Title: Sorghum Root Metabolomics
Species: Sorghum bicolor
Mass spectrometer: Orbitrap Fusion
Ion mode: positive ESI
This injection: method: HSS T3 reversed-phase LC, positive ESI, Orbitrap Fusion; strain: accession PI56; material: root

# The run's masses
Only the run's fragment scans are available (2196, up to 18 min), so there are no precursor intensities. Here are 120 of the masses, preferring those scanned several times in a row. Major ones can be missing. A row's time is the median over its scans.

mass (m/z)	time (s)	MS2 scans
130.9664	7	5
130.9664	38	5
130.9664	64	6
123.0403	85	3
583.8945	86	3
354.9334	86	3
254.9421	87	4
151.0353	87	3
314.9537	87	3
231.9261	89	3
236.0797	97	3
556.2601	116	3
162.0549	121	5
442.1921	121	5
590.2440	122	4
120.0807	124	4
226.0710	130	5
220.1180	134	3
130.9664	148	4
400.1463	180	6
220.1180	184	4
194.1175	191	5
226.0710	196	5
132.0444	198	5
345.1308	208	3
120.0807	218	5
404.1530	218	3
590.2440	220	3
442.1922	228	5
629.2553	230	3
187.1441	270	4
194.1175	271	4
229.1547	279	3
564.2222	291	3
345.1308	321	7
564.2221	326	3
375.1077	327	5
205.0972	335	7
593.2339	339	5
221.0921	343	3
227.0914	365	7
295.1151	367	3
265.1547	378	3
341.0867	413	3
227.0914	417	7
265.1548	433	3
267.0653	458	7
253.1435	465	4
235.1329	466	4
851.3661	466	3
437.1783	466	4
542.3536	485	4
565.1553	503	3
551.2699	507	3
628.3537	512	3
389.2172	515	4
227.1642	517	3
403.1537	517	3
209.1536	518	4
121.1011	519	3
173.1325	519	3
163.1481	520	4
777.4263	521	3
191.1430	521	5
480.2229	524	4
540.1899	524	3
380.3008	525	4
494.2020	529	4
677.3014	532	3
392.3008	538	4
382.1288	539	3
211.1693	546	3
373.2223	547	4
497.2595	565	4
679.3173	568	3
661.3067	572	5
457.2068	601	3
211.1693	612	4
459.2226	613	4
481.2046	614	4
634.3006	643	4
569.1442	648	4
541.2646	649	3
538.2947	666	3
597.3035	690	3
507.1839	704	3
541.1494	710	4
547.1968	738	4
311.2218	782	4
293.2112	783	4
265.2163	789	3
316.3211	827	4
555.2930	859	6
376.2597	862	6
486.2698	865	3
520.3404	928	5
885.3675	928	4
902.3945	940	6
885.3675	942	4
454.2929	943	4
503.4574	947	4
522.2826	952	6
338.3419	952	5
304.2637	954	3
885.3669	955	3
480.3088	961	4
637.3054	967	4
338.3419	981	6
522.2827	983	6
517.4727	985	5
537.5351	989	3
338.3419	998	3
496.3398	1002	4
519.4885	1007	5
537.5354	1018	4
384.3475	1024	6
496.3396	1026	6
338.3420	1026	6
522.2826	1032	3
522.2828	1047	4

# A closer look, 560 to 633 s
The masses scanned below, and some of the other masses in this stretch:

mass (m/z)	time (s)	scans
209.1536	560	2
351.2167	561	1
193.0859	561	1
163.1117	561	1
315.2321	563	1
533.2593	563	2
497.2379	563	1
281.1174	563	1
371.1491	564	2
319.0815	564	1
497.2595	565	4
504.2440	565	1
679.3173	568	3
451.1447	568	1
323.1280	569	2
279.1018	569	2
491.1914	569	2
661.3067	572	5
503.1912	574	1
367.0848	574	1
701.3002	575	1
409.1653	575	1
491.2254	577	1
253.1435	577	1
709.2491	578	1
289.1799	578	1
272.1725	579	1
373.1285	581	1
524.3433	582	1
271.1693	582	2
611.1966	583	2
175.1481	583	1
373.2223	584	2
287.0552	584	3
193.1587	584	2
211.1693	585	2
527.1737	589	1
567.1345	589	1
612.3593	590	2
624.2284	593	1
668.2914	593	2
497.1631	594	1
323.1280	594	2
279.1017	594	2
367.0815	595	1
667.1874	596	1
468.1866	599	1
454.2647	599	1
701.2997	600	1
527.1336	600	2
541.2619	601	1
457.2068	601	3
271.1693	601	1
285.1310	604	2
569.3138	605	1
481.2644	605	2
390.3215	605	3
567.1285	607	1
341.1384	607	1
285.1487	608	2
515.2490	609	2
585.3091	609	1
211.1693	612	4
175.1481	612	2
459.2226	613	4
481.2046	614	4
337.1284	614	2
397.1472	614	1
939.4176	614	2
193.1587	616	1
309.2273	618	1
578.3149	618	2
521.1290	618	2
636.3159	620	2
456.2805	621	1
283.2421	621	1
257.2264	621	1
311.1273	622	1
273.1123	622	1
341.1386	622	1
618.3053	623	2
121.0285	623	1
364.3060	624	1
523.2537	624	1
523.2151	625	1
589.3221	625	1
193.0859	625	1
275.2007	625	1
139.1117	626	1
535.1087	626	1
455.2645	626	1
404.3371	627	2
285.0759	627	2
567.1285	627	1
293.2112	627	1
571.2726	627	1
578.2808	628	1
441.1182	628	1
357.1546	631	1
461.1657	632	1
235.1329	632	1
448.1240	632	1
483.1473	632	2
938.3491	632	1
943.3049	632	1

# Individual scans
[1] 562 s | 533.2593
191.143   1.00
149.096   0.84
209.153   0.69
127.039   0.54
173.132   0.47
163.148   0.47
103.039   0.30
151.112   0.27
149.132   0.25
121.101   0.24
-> Ion formula C25H41O12+; adduct and structure open. Estimated probability 1.00.
Peaks:
m/z 103.039 C4H7O3+
m/z 121.101 C9H13+
m/z 127.039 C6H7O3+
m/z 149.096 C10H13O+
m/z 149.132 C11H17+
m/z 151.112 C10H15O+
m/z 163.148 C12H19+
m/z 173.132 C13H17+
m/z 191.143 C13H19O+
m/z 209.153 C13H21O2+

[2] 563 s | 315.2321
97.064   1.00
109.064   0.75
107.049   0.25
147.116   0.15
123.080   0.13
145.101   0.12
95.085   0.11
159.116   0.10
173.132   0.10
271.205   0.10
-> Ion formula C21H31O2+; adduct and structure open. Estimated probability 1.00. Likely class: Steroids and steroid derivatives.
Peaks:
m/z 95.085 C7H11+
m/z 97.064 C6H9O+
m/z 107.049 C7H7O+
m/z 109.064 C7H9O+
m/z 123.080 C8H11O+
m/z 145.101 C11H13+
m/z 147.116 C11H15+
m/z 159.116 C12H15+
m/z 173.132 C13H17+
m/z 271.205 C19H27O+ (C2H4O lost)

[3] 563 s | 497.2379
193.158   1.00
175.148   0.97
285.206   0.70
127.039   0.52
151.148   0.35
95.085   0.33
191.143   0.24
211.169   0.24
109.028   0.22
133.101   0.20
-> Ion formula C25H37O10+; adduct and structure open. This ion alone may not settle the call. Estimated probability 0.94.
Peaks:
m/z 95.085 C7H11+
m/z 109.028 C6H5O2+
m/z 127.039 C6H7O3+
m/z 133.101 C10H13+
m/z 151.148 C11H19+
m/z 175.148 C13H19+
m/z 191.143 C13H19O+
m/z 193.158 C13H21O+
m/z 211.169 C13H23O2+
m/z 285.206 C16H29O4+

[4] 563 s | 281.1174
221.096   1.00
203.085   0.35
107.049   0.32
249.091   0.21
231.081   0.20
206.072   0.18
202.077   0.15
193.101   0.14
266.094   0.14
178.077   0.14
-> Ion formula C18H17O3+; adduct and structure open. Estimated probability 1.00.
Peaks:
m/z 107.049 C7H7O+
m/z 178.077 C14H10+•
m/z 193.101 C15H13+ (C3H4O3 lost)
m/z 202.077 C16H10+•
m/z 203.085 C16H11+ (C2H6O3 lost)
m/z 206.072 C15H10O+•
m/z 221.096 C16H13O+ (C2H4O2 lost)
m/z 231.081 C17H11O+
m/z 249.091 C17H13O2+ (CH4O lost)
m/z 266.094 C17H14O3+•

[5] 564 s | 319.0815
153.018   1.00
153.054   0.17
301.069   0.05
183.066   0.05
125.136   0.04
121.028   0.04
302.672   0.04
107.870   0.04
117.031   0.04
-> C16H15O7+; most likely C16H14O7 as [M+H]+. No structure assigned. Estimated probability 0.99.
Peaks:
m/z 153.018 C7H5O4+
m/z 153.054 C8H9O3+
m/z 301.069 C16H13O6+ (H2O lost)

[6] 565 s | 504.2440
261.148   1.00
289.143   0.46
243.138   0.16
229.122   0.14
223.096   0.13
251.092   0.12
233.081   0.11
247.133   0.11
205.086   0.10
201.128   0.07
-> C23H38NO11+; most likely C23H34O11 as [M+NH4]+. No structure assigned. Estimated probability 0.97.
Peaks:
m/z 201.128 C14H17O+
m/z 205.086 C12H13O3+
m/z 223.096 C12H15O4+
m/z 229.122 C15H17O2+
m/z 233.081 C13H13O4+
m/z 247.133 C15H19O3+
m/z 251.092 C13H15O5+
m/z 261.148 C16H21O3+

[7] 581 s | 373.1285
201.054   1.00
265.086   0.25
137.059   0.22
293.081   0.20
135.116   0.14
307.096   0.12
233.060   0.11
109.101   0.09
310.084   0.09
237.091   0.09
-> C20H21O7+; most likely C20H20O7 as [M+H]+. No structure assigned. Estimated probability 0.82.
Peaks:
m/z 109.101 C8H13+
m/z 135.116 C10H15+
m/z 137.059 C8H9O2+
m/z 201.054 C12H9O3+
m/z 265.086 C17H13O3+
m/z 307.096 C19H15O4+

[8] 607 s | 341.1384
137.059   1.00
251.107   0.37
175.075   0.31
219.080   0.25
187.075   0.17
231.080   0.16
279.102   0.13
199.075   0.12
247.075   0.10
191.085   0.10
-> Ion formula C20H21O5+; adduct and structure open. Estimated probability 1.00.
Candidates for C20H22O6 [M+H-H2O]+, with the chance of each:
Dehydrodiconiferyl alcohol, COc1cc(C2Oc3c(OC)cc(C=CCO)cc3C2CO)ccc1O, p=10%
COc1cc(C2Oc3cc(C=CCO)cc(OC)c3C2CO)ccc1O, p=3%
other, p=87%
Peaks:
m/z 137.059 C8H9O2+
m/z 175.075 C11H11O2+
m/z 187.075 C12H11O2+
m/z 191.085 C15H11+
m/z 199.075 C13H11O2+
m/z 219.080 C16H11O+
m/z 231.080 C17H11O+
m/z 247.075 C17H11O2+
m/z 251.107 C17H15O2+ (C3H6O3 lost)
m/z 279.102 C18H15O3+ (C2H6O2 lost)

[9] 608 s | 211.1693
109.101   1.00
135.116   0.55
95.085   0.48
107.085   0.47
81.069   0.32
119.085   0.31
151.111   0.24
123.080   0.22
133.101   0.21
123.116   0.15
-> Ion formula C13H23O2+; adduct and structure open. Estimated probability 1.00.
Peaks:
m/z 81.069 C6H9+
m/z 95.085 C7H11+
m/z 107.085 C8H11+
m/z 109.101 C8H13+
m/z 123.080 C8H11O+ (C5H12O lost)
m/z 123.116 C9H15+ (C4H8O2 lost)
m/z 133.101 C10H13+
m/z 135.116 C10H15+ (C3H8O2 lost)
m/z 151.111 C10H15O+ (C3H8O lost)

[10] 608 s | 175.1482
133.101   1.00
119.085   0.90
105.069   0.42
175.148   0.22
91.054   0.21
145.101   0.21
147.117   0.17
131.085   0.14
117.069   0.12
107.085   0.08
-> Ion formula C13H19+; adduct and structure open. Estimated probability 1.00.
Peaks:
m/z 91.054 C7H7+ (C6H12 lost)
m/z 105.069 C8H9+ (C5H10 lost)
m/z 107.085 C8H11+ (C5H8 lost)
m/z 117.069 C9H9+ (C4H10 lost)
m/z 119.085 C9H11+ (C4H8 lost)
m/z 131.085 C10H11+ (C3H8 lost)
m/z 133.101 C10H13+ (C3H6 lost)
m/z 145.101 C11H13+ (C2H6 lost)
m/z 147.117 C11H15+ (C2H4 lost)
m/z 175.148 C13H19+ (precursor)

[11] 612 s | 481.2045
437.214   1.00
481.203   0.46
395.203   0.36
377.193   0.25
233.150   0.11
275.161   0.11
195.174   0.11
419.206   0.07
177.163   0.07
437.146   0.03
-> C22H34NaO10+; most likely C22H34O10 as [M+Na]+. No structure assigned. Estimated probability 0.99.
Candidates for C22H34O10 [M+Na]+, with the chance of each:
CC1=CC(=O)CC(C)(C)C1CCC(C)OC1OC(COC(=O)CC(=O)O)C(O)C(O)C1O, p=17%
other, p=83%
Peaks:
m/z 177.163 C13H21+
m/z 195.174 C13H23O+
m/z 233.150 C13H22NaO2+
m/z 275.161 C15H24NaO3+
m/z 377.193 C19H30NaO6+
m/z 395.203 C19H32NaO7+ (C3H2O3 lost)
m/z 437.214 C21H34NaO8+ (CO2 lost)
m/z 481.203 C22H34NaO10+ (precursor)

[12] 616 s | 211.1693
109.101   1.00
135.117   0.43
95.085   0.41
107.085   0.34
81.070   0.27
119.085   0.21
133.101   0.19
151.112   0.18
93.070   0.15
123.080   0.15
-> Ion formula C13H23O2+; adduct and structure open. Estimated probability 1.00.
Peaks:
m/z 81.070 C6H9+
m/z 93.070 C7H9+
m/z 95.085 C7H11+
m/z 107.085 C8H11+
m/z 109.101 C8H13+
m/z 123.080 C8H11O+ (C5H12O lost)
m/z 133.101 C10H13+
m/z 135.117 C10H15+ (C3H8O2 lost)
m/z 151.112 C10H15O+ (C3H8O lost)

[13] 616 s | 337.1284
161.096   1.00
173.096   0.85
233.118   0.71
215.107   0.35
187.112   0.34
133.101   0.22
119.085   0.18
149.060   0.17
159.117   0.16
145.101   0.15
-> C17H21O7+; most likely C17H20O7 as [M+H]+. No structure assigned. Estimated probability 0.96.
Peaks:
m/z 119.085 C9H11+
m/z 133.101 C10H13+
m/z 145.101 C11H13+
m/z 149.060 C9H9O2+
m/z 159.117 C12H15+
m/z 161.096 C11H13O+
m/z 173.096 C12H13O+
m/z 187.112 C13H15O+

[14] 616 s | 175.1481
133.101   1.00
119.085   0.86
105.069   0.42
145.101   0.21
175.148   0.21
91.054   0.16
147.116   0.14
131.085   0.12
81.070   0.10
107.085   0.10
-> Ion formula C13H19+; adduct and structure open. Estimated probability 1.00.
Peaks:
m/z 81.070 C6H9+ (C7H10 lost)
m/z 91.054 C7H7+ (C6H12 lost)
m/z 105.069 C8H9+ (C5H10 lost)
m/z 107.085 C8H11+ (C5H8 lost)
m/z 119.085 C9H11+ (C4H8 lost)
m/z 131.085 C10H11+ (C3H8 lost)
m/z 133.101 C10H13+ (C3H6 lost)
m/z 145.101 C11H13+ (C2H6 lost)
m/z 147.116 C11H15+ (C2H4 lost)
m/z 175.148 C13H19+ (precursor)

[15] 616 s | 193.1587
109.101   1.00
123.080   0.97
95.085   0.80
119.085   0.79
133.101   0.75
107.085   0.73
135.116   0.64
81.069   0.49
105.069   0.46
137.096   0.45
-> Ion formula C13H21O+; adduct and structure open. Estimated probability 1.00.
Peaks:
m/z 81.069 C6H9+
m/z 95.085 C7H11+ (C6H10O lost)
m/z 105.069 C8H9+ (C5H12O lost)
m/z 107.085 C8H11+ (C5H10O lost)
m/z 109.101 C8H13+ (C5H8O lost)
m/z 119.085 C9H11+ (C4H10O lost)
m/z 123.080 C8H11O+ (C5H10 lost)
m/z 133.101 C10H13+ (C3H8O lost)
m/z 135.116 C10H15+ (C3H6O lost)
m/z 137.096 C9H13O+ (C4H8 lost)

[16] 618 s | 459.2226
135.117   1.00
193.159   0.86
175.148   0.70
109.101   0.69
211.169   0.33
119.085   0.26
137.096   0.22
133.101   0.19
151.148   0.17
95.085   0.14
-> Appears at about the same time as scan 11, and together they fit one molecule, C22H34O10, as [M+Na]+ there and [M+H]+ here. Tentatively CC1=CC(=O)CC(C)(C)C1CCC(C)OC1OC(COC(=O)CC(=O)O)C(O)C(O)C1O or a related isomer (C22H34O10, [M+H]+). Estimated probability 0.69. Likely class: Fatty Acyls.
Peaks:
m/z 95.085 C7H11+
m/z 109.101 C8H13+
m/z 119.085 C9H11+
m/z 133.101 C10H13+
m/z 135.117 C10H15+
m/z 137.096 C9H13O+
m/z 151.148 C11H19+
m/z 175.148 C13H19+
m/z 193.159 C13H21O+
m/z 211.169 C13H23O2+

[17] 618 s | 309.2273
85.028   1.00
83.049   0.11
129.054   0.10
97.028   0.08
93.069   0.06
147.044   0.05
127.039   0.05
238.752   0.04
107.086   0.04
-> Ion C15H33O6+; neutral C15H32O6, RDBE 0; structure open.
Peaks:
m/z 83.049 C5H7O+
m/z 85.028 C4H5O2+
m/z 93.069 C7H9+
m/z 97.028 C5H5O2+
m/z 127.039 C6H7O3+
m/z 129.054 C6H9O3+

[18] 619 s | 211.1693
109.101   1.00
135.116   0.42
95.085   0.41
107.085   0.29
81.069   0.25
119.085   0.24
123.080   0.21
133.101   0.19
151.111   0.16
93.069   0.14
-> Ion formula C13H23O2+; adduct and structure open. Estimated probability 1.00.
Peaks:
m/z 81.069 C6H9+
m/z 93.069 C7H9+
m/z 95.085 C7H11+
m/z 107.085 C8H11+
m/z 109.101 C8H13+
m/z 123.080 C8H11O+ (C5H12O lost)
m/z 133.101 C10H13+
m/z 135.116 C10H15+ (C3H8O2 lost)
m/z 151.111 C10H15O+ (C3H8O lost)

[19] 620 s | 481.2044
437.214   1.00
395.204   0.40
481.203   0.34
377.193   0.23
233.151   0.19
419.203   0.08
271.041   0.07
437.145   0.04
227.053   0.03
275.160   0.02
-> Elutes with scan 16, and the two masses fit one molecule, C22H34O10, as [M+H]+ there and [M+Na]+ here. That would make the ion C22H34NaO10+.
Candidates for C22H34O10 [M+Na]+, with the chance of each:
CC1=CC(=O)CC(C)(C)C1CCC(C)OC1OC(COC(=O)CC(=O)O)C(O)C(O)C1O, p=35%
other, p=65%
Peaks:
m/z 233.151 C13H22NaO2+
m/z 271.041 C9H12NaO8+
m/z 377.193 C19H30NaO6+
m/z 395.204 C19H32NaO7+ (C3H2O3 lost)
m/z 419.203 C21H32NaO7+ (CH2O3 lost)
m/z 437.214 C21H34NaO8+ (CO2 lost)
m/z 481.203 C22H34NaO10+ (precursor)

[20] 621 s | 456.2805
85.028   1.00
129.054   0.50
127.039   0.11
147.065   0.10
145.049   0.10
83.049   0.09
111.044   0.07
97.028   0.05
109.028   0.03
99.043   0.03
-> Tentatively CCCCCCCCOC1OC(COC2OC(C)C(O)C(O)C2O)C(O)C(O)C1O or a related isomer (C20H38O10, [M+NH4]+). Estimated probability 0.51. Likely class: Fatty Acyls.
Candidates for C20H38O10 [M+NH4]+, with the chance of each:
CCCCCCCCOC1OC(COC2OC(C)C(O)C(O)C2O)C(O)C(O)C1O, p=17%
CCCCCCCCOC1OC(CO)C(O)C(O)C1OC1OC(C)C(O)C(O)C1O, p=5%
CCCCCCCCOC1OC(CO)C(OC2OC(C)C(O)C(O)C2O)C(O)C1O, p=5%
CCCCCCCCOC1OC(CO)C(O)C(OC2OC(C)C(O)C(O)C2O)C1O, p=4%
other, p=69%
Peaks:
m/z 83.049 C5H7O+
m/z 85.028 C4H5O2+
m/z 97.028 C5H5O2+
m/z 111.044 C6H7O2+
m/z 127.039 C6H7O3+
m/z 129.054 C6H9O3+
m/z 145.049 C6H9O4+
m/z 147.065 C6H11O4+

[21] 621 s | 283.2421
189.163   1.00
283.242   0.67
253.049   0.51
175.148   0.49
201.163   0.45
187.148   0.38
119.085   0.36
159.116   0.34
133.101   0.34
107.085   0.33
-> Ion formula C21H31+; adduct and structure open. Estimated probability 0.99.
Candidates, with the chance of each:
C=CC1CCC2C3C(O)CC4CC(O)CCC4(C)C3CCC12C as [M+H-2H2O]+, p=23%
C=CC1CCC2C3CCC4CC(O)CCC4(C)C3CC(O)C12C as [M+H-2H2O]+, p=7%
C=CC1CCC2C(=CC=C3CCCCC3=C)CCCC12C as [M+H]+, p=5%
other, p=65%
Peaks:
m/z 107.085 C8H11+
m/z 119.085 C9H11+
m/z 133.101 C10H13+
m/z 159.116 C12H15+
m/z 175.148 C13H19+
m/z 187.148 C14H19+ (C7H12 lost)
m/z 189.163 C14H21+ (C7H10 lost)
m/z 201.163 C15H21+ (C6H10 lost)
m/z 283.242 C21H31+ (precursor)

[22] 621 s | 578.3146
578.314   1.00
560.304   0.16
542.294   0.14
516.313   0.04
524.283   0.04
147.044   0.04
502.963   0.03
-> The ion is best explained as C31H50NO5P2+.
Peaks:
m/z 147.044 C9H7O2+
m/z 542.294 C31H46NO3P2+ (2 H2O lost)
m/z 560.304 C31H48NO4P2+ (H2O lost)
m/z 578.314 C31H50NO5P2+ (precursor)

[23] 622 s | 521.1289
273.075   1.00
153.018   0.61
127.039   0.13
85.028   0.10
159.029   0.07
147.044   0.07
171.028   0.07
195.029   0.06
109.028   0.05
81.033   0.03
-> Ion formula C24H25O13+; adduct and structure open. Estimated probability 1.00. Likely class: Flavonoids.
Peaks:
m/z 85.028 C4H5O2+
m/z 109.028 C6H5O2+
m/z 127.039 C6H7O3+
m/z 147.044 C9H7O2+
m/z 153.018 C7H5O4+
m/z 159.029 C6H7O5+
m/z 171.028 C7H7O5+
m/z 195.029 C9H7O5+
m/z 273.075 C15H13O5+

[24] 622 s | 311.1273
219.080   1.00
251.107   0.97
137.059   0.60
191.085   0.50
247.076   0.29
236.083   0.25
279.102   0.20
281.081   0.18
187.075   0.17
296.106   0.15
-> Ion formula C19H19O4+; adduct and structure open. Estimated probability 1.00.
Peaks:
m/z 137.059 C8H9O2+
m/z 187.075 C12H11O2+
m/z 191.085 C15H11+
m/z 219.080 C16H11O+ (C3H8O3 lost)
m/z 236.083 C16H12O2+•
m/z 281.081 C17H13O4+ (C2H6 lost)

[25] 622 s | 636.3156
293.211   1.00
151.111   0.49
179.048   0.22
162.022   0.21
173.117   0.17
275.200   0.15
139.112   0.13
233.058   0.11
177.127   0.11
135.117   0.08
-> C28H50N3O11S+; most likely C28H49N3O11S as [M+H]+. No structure assigned. Estimated probability 0.85. Likely class: Carboxylic acids and derivatives.
Peaks:
m/z 135.117 C10H15+
m/z 139.112 C9H15O+
m/z 151.111 C10H15O+
m/z 162.022 C5H8NO3S+
m/z 173.117 C9H17O3+
m/z 177.127 C12H17O+
m/z 275.200 C18H27O2+
m/z 293.211 C18H29O3+

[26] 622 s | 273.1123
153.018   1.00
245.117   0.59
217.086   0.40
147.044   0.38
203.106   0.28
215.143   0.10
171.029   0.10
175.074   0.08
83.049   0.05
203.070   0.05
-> Ion formula C16H17O4+; adduct and structure open. Estimated probability 0.99.
Peaks:
m/z 83.049 C5H7O+
m/z 147.044 C9H7O2+
m/z 153.018 C7H5O4+
m/z 175.074 C11H11O2+ (C5H6O2 lost)
m/z 203.070 C12H11O3+ (C4H6O lost)
m/z 203.106 C13H15O2+ (C3H2O2 lost)
m/z 217.086 C13H13O3+ (C3H4O lost)
m/z 245.117 C15H17O3+ (CO lost)

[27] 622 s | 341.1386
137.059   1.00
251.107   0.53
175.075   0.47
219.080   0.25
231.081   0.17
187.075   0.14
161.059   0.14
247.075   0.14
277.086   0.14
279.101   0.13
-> Ion formula C20H21O5+; adduct and structure open. Estimated probability 1.00.
Candidates for C20H22O6 [M+H-H2O]+, with the chance of each:
Dehydrodiconiferyl alcohol, COc1cc(C2Oc3c(OC)cc(C=CCO)cc3C2CO)ccc1O, p=10%
COc1cc(C2Oc3cc(C=CCO)cc(OC)c3C2CO)ccc1O, p=3%
other, p=87%
Peaks:
m/z 137.059 C8H9O2+
m/z 161.059 C10H9O2+
m/z 175.075 C11H11O2+
m/z 187.075 C12H11O2+
m/z 219.080 C16H11O+
m/z 231.081 C17H11O+
m/z 247.075 C17H11O2+
m/z 251.107 C17H15O2+ (C3H6O3 lost)
m/z 277.086 C18H13O3+
m/z 279.101 C18H15O3+ (C2H6O2 lost)

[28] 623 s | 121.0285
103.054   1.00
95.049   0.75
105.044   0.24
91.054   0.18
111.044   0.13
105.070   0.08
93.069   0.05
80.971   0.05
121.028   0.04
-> Ion formula probably C7H5O2+. May be an in-source fragment. Some main peaks are unassigned, so the spectrum may be mixed.

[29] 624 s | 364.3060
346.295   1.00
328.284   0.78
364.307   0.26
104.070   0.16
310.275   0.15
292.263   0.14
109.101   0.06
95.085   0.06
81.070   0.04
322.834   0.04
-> C19H42NO5+; most likely C19H41NO5 as [M+H]+. No structure assigned.

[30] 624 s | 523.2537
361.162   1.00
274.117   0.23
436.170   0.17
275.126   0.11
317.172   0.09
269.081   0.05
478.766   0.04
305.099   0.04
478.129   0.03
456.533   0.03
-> Ion formula probably C27H39O10+. This ion alone may not settle the call.

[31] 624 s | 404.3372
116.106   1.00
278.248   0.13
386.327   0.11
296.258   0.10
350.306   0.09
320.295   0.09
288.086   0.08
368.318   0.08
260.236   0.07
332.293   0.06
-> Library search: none. Tentative formulas, best first: C22H46NO5+, score 0.90. Top candidate: [M+H]+ of C22H45NO5. If C22H46NO5+: assigned ions: 332.293 C22H38NO+, 116.106 C6H14NO+.

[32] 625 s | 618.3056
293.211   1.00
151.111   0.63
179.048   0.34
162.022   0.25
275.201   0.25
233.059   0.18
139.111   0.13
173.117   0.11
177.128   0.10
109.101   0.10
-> Appears at about the same time as scan 25, and the two masses fit one molecule, C28H49N3O11S, as [M+H]+ there and [M+H-H2O]+ here. That would make the ion C28H48N3O10S+.
Candidates for C28H47N3O10S [M+H]+, with the chance of each:
CCCCCC(=O)C=CC(SCC(NC(=O)CCC(N)C(=O)O)C(=O)NCC(=O)O)C(O)CCCCCCCC(=O)O (in silico), p=13%
CCCCCC(=O)CC(SCC(NC(=O)CCC(N)C(=O)O)C(=O)NCC(=O)O)C1OC1CCCCCCCC(=O)O (in silico), p=3%
other, p=84%
Peaks:
m/z 109.101 C8H13+
m/z 139.111 C9H15O+
m/z 151.111 C10H15O+
m/z 162.022 C5H8NO3S+
m/z 173.117 C9H17O3+
m/z 177.128 C12H17O+
m/z 293.211 C18H29O3+

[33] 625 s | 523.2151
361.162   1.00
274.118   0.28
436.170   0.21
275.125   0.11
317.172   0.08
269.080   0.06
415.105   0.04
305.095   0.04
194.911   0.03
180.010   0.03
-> Ion formula probably C24H36NaO11+.

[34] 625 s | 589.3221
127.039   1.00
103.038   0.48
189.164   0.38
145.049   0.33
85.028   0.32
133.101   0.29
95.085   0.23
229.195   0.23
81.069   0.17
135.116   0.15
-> C29H49O12+; most likely C29H48O12 as [M+H]+. No structure assigned. Estimated probability 0.83.
Peaks:
m/z 81.069 C6H9+
m/z 85.028 C4H5O2+
m/z 95.085 C7H11+
m/z 103.038 C4H7O3+
m/z 127.039 C6H7O3+
m/z 133.101 C10H13+
m/z 135.116 C10H15+
m/z 145.049 C6H9O4+
m/z 189.164 C14H21+
m/z 229.195 C17H25+

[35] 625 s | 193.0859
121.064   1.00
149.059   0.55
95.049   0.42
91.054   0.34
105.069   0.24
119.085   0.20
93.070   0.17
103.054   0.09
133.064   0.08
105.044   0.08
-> Ion formula C11H13O3+; adduct and structure open. Estimated probability 1.00.
Peaks:
m/z 91.054 C7H7+
m/z 93.070 C7H9+
m/z 95.049 C6H7O+ (C5H6O2 lost)
m/z 103.054 C8H7+ (C3H6O3 lost)
m/z 105.069 C8H9+ (C3H4O3 lost)
m/z 119.085 C9H11+ (C2H2O3 lost)
m/z 121.064 C8H9O+ (C3H4O2 lost)
m/z 133.064 C9H9O+ (C2H4O2 lost)
m/z 149.059 C9H9O2+ (C2H4O lost)

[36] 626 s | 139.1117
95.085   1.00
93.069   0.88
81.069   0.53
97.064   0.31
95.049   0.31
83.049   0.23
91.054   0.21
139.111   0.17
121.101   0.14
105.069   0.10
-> Ion formula C9H15O+; adduct and structure open. Estimated probability 1.00.
Peaks:
m/z 81.069 C6H9+ (C3H6O lost)
m/z 83.049 C5H7O+ (C4H8 lost)
m/z 91.054 C7H7+
m/z 93.069 C7H9+ (C2H6O lost)
m/z 95.049 C6H7O+ (C3H8 lost)
m/z 95.085 C7H11+ (C2H4O lost)
m/z 97.064 C6H9O+ (C3H6 lost)
m/z 105.069 C8H9+
m/z 121.101 C9H13+ (H2O lost)
m/z 139.111 C9H15O+ (precursor)

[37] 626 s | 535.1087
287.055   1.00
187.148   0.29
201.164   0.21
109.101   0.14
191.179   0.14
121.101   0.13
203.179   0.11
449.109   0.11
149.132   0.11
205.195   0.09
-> Ion formula probably C24H23O14+. Estimated probability 0.75.
Peaks:
m/z 109.101 C8H13+
m/z 121.101 C9H13+
m/z 287.055 C15H11O6+

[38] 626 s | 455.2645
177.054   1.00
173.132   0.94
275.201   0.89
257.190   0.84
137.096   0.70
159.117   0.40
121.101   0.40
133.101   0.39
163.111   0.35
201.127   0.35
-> Ion formula probably C24H39O8+. Estimated probability 0.78.
Peaks:
m/z 121.101 C9H13+
m/z 133.101 C10H13+
m/z 137.096 C9H13O+
m/z 159.117 C12H15+
m/z 163.111 C11H15O+
m/z 173.132 C13H17+
m/z 177.054 C10H9O3+
m/z 201.127 C14H17O+
m/z 257.190 C18H25O+
m/z 275.201 C18H27O2+

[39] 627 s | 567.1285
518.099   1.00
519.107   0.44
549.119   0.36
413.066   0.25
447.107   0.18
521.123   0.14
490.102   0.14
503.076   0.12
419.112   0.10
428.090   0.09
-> C32H23O10+; most likely C32H22O10 as [M+H]+. No structure assigned. Estimated probability 0.94.
Peaks:
m/z 419.112 C24H19O7+
m/z 447.107 C25H19O8+
m/z 490.102 C30H18O7+•
m/z 518.099 C31H18O8+•
m/z 521.123 C31H21O8+ (CH2O2 lost)

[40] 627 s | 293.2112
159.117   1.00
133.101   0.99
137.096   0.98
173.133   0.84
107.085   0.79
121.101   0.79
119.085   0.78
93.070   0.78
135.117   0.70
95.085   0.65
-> C18H29O3+; most likely C18H28O3 as [M+H]+. No structure assigned. Estimated probability 0.89.
Peaks:
m/z 93.070 C7H9+
m/z 95.085 C7H11+
m/z 107.085 C8H11+
m/z 119.085 C9H11+
m/z 121.101 C9H13+
m/z 133.101 C10H13+
m/z 135.117 C10H15+
m/z 137.096 C9H13O+
m/z 159.117 C12H15+
m/z 173.133 C13H17+

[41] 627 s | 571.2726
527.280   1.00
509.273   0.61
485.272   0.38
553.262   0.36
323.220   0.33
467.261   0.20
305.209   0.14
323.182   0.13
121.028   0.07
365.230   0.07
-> Ion formula probably C26H44NaO12+. Estimated probability 0.50.
Peaks:
m/z 121.028 C7H5O2+
m/z 305.209 C19H29O3+
m/z 323.182 C16H28NaO5+
m/z 323.220 C19H31O4+
m/z 365.230 C21H33O5+
m/z 527.280 C25H44NaO10+ (CO2 lost)

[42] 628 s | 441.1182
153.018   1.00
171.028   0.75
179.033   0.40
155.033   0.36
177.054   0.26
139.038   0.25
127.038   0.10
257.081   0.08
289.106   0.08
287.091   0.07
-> C23H21O9+; most likely C23H20O9 as [M+H]+. No structure assigned. Estimated probability 0.87.
Peaks:
m/z 127.038 C6H7O3+
m/z 139.038 C7H7O3+
m/z 153.018 C7H5O4+
m/z 155.033 C7H7O4+
m/z 171.028 C7H7O5+
m/z 177.054 C10H9O3+
m/z 179.033 C9H7O4+
m/z 257.081 C15H13O4+
m/z 287.091 C16H15O5+
m/z 289.106 C16H17O5+

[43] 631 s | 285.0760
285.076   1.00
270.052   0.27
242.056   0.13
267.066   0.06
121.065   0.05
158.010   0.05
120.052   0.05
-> Tentatively Acacetin, COc1ccc(-c2cc(=O)c3c(O)cc(O)cc3o2)cc1 or a related isomer (C16H12O5, [M+H]+). Estimated probability 0.52.
Candidates for C16H12O5 [M+H]+, with the chance of each:
Acacetin, COc1ccc(-c2cc(=O)c3c(O)cc(O)cc3o2)cc1, p=20%
Genkwanin, COc1cc(O)c2c(=O)cc(-c3ccc(O)cc3)oc2c1, p=8%
other, p=72%
Peaks:
m/z 121.065 C8H9O+
m/z 242.056 C14H10O4+•
m/z 270.052 C15H10O5+•
m/z 285.076 C16H13O5+ (precursor)

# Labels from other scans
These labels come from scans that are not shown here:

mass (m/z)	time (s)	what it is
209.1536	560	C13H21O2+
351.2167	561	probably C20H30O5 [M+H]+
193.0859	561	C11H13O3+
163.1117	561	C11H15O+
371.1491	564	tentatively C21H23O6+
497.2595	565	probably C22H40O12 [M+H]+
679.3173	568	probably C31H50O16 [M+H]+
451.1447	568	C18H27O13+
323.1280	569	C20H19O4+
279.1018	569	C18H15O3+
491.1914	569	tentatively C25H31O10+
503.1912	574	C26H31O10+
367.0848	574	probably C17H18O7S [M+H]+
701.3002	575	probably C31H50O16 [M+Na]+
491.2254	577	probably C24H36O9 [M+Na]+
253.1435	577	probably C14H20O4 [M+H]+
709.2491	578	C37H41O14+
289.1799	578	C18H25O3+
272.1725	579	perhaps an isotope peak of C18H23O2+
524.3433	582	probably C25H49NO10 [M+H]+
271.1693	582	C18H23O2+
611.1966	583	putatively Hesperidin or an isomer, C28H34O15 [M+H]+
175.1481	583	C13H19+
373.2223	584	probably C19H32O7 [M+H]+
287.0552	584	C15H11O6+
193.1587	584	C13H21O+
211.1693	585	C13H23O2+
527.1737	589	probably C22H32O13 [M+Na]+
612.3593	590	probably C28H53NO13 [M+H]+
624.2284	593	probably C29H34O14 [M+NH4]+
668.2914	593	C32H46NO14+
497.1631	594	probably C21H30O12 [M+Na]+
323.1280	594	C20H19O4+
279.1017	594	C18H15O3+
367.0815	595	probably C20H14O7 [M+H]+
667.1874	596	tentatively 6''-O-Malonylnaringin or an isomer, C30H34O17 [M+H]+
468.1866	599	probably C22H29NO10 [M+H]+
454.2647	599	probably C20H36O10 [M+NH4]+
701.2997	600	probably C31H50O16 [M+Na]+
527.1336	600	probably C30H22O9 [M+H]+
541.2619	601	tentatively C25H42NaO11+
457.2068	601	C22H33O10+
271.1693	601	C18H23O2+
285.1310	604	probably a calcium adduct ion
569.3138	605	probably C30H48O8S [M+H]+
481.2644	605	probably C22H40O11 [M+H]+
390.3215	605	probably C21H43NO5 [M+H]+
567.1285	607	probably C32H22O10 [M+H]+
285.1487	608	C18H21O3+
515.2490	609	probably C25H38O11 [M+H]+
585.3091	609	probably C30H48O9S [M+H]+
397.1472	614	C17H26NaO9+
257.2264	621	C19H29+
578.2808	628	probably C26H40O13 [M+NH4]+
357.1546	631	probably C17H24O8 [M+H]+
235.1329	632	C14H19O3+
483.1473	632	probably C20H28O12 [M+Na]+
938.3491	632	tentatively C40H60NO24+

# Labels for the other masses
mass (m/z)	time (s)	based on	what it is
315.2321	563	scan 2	C21H31O2+
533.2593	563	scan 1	C25H41O12+
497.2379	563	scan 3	probably C25H37O10+
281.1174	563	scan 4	C18H17O3+
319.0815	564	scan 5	probably C16H14O7 [M+H]+
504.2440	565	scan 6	probably C23H34O11 [M+NH4]+
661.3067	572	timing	probably [M+H-H2O]+ of the molecule that gives 679.3173 (C31H50O16)
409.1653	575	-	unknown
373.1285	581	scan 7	probably C20H20O7 [M+H]+
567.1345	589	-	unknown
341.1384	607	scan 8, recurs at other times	C20H21O5+ (perhaps background, or a peak's tail)
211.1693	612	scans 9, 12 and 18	C13H23O2+
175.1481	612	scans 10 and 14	C13H19+
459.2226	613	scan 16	tentatively CC1=CC(=O)CC(C)(C)C1CCC(C)OC1OC(COC(=O)CC(=O)O)C(O)C(O)C1O or an isomer, C22H34O10 [M+H]+
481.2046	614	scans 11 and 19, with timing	probably [M+Na]+ of the molecule that gives 459.2226 (C22H34O10)
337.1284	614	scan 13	probably C17H20O7 [M+H]+
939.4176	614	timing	probably [2M+Na]+ of the molecule that gives 459.2226 (C22H34O10)
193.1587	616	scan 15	C13H21O+
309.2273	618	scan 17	C15H33O6+
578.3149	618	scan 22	C31H50NO5P2+
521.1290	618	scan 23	C24H25O13+
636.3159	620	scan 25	probably C28H49N3O11S [M+H]+
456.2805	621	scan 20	tentatively CCCCCCCCOC1OC(COC2OC(C)C(O)C(O)C2O)C(O)C(O)C1O or an isomer, C20H38O10 [M+NH4]+
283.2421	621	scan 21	C21H31+
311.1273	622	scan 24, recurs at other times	C19H19O4+ (perhaps background, or a peak's tail)
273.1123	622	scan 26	C16H17O4+
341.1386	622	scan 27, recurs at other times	C20H21O5+ (perhaps background, or a peak's tail)
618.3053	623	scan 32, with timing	probably [M+H-H2O]+ of the molecule that gives 636.3159 (C28H49N3O11S)
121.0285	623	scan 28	tentatively C7H5O2+ (the spectrum may be mixed)
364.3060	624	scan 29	probably C19H41NO5 [M+H]+
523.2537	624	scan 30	tentatively C27H39O10+
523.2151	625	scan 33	tentatively C24H36NaO11+
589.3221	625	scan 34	probably C29H48O12 [M+H]+
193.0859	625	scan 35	C11H13O3+
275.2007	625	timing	probably [M+H-H2O]+ of the molecule that gives 293.2112 (C18H28O3)
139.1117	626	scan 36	C9H15O+
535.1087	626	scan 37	tentatively C24H23O14+
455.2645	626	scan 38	tentatively C24H39O8+
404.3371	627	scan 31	unknown
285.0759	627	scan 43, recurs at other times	tentatively Acacetin or an isomer, C16H12O5 [M+H]+ (perhaps background, or a peak's tail)
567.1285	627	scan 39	probably C32H22O10 [M+H]+
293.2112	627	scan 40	probably C18H28O3 [M+H]+
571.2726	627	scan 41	tentatively C26H44NaO12+
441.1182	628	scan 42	probably C23H20O9 [M+H]+
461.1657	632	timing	probably [M+H]+ of the molecule that gives 483.1473 (C20H28O12)
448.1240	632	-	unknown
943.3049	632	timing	probably [2M+Na]+ of the molecule that gives 483.1473 (C20H28O12)

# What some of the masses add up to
- At 568 s, 2 masses probably come from one molecule, C31H50O16: 679.3173 [M+H]+ and 661.3067 [M+H-H2O]+.
- At 613 s, 3 masses probably come from one molecule, tentatively CC1=CC(=O)CC(C)(C)C1CCC(C)OC1OC(COC(=O)CC(=O)O)C(O)C(O)C1O or an isomer (C22H34O10): 459.2226 [M+H]+, 481.2046 [M+Na]+ and 939.4176 [2M+Na]+.
- At 620 s, 2 masses probably come from one molecule, C28H49N3O11S: 636.3159 [M+H]+ and 618.3053 [M+H-H2O]+.
- At 627 s, 2 masses probably come from one molecule, C18H28O3: 293.2112 [M+H]+ and 275.2007 [M+H-H2O]+.
- At 632 s, 3 masses probably come from one molecule, C20H28O12: 483.1473 [M+Na]+, 461.1657 [M+H]+ and 943.3049 [2M+Na]+.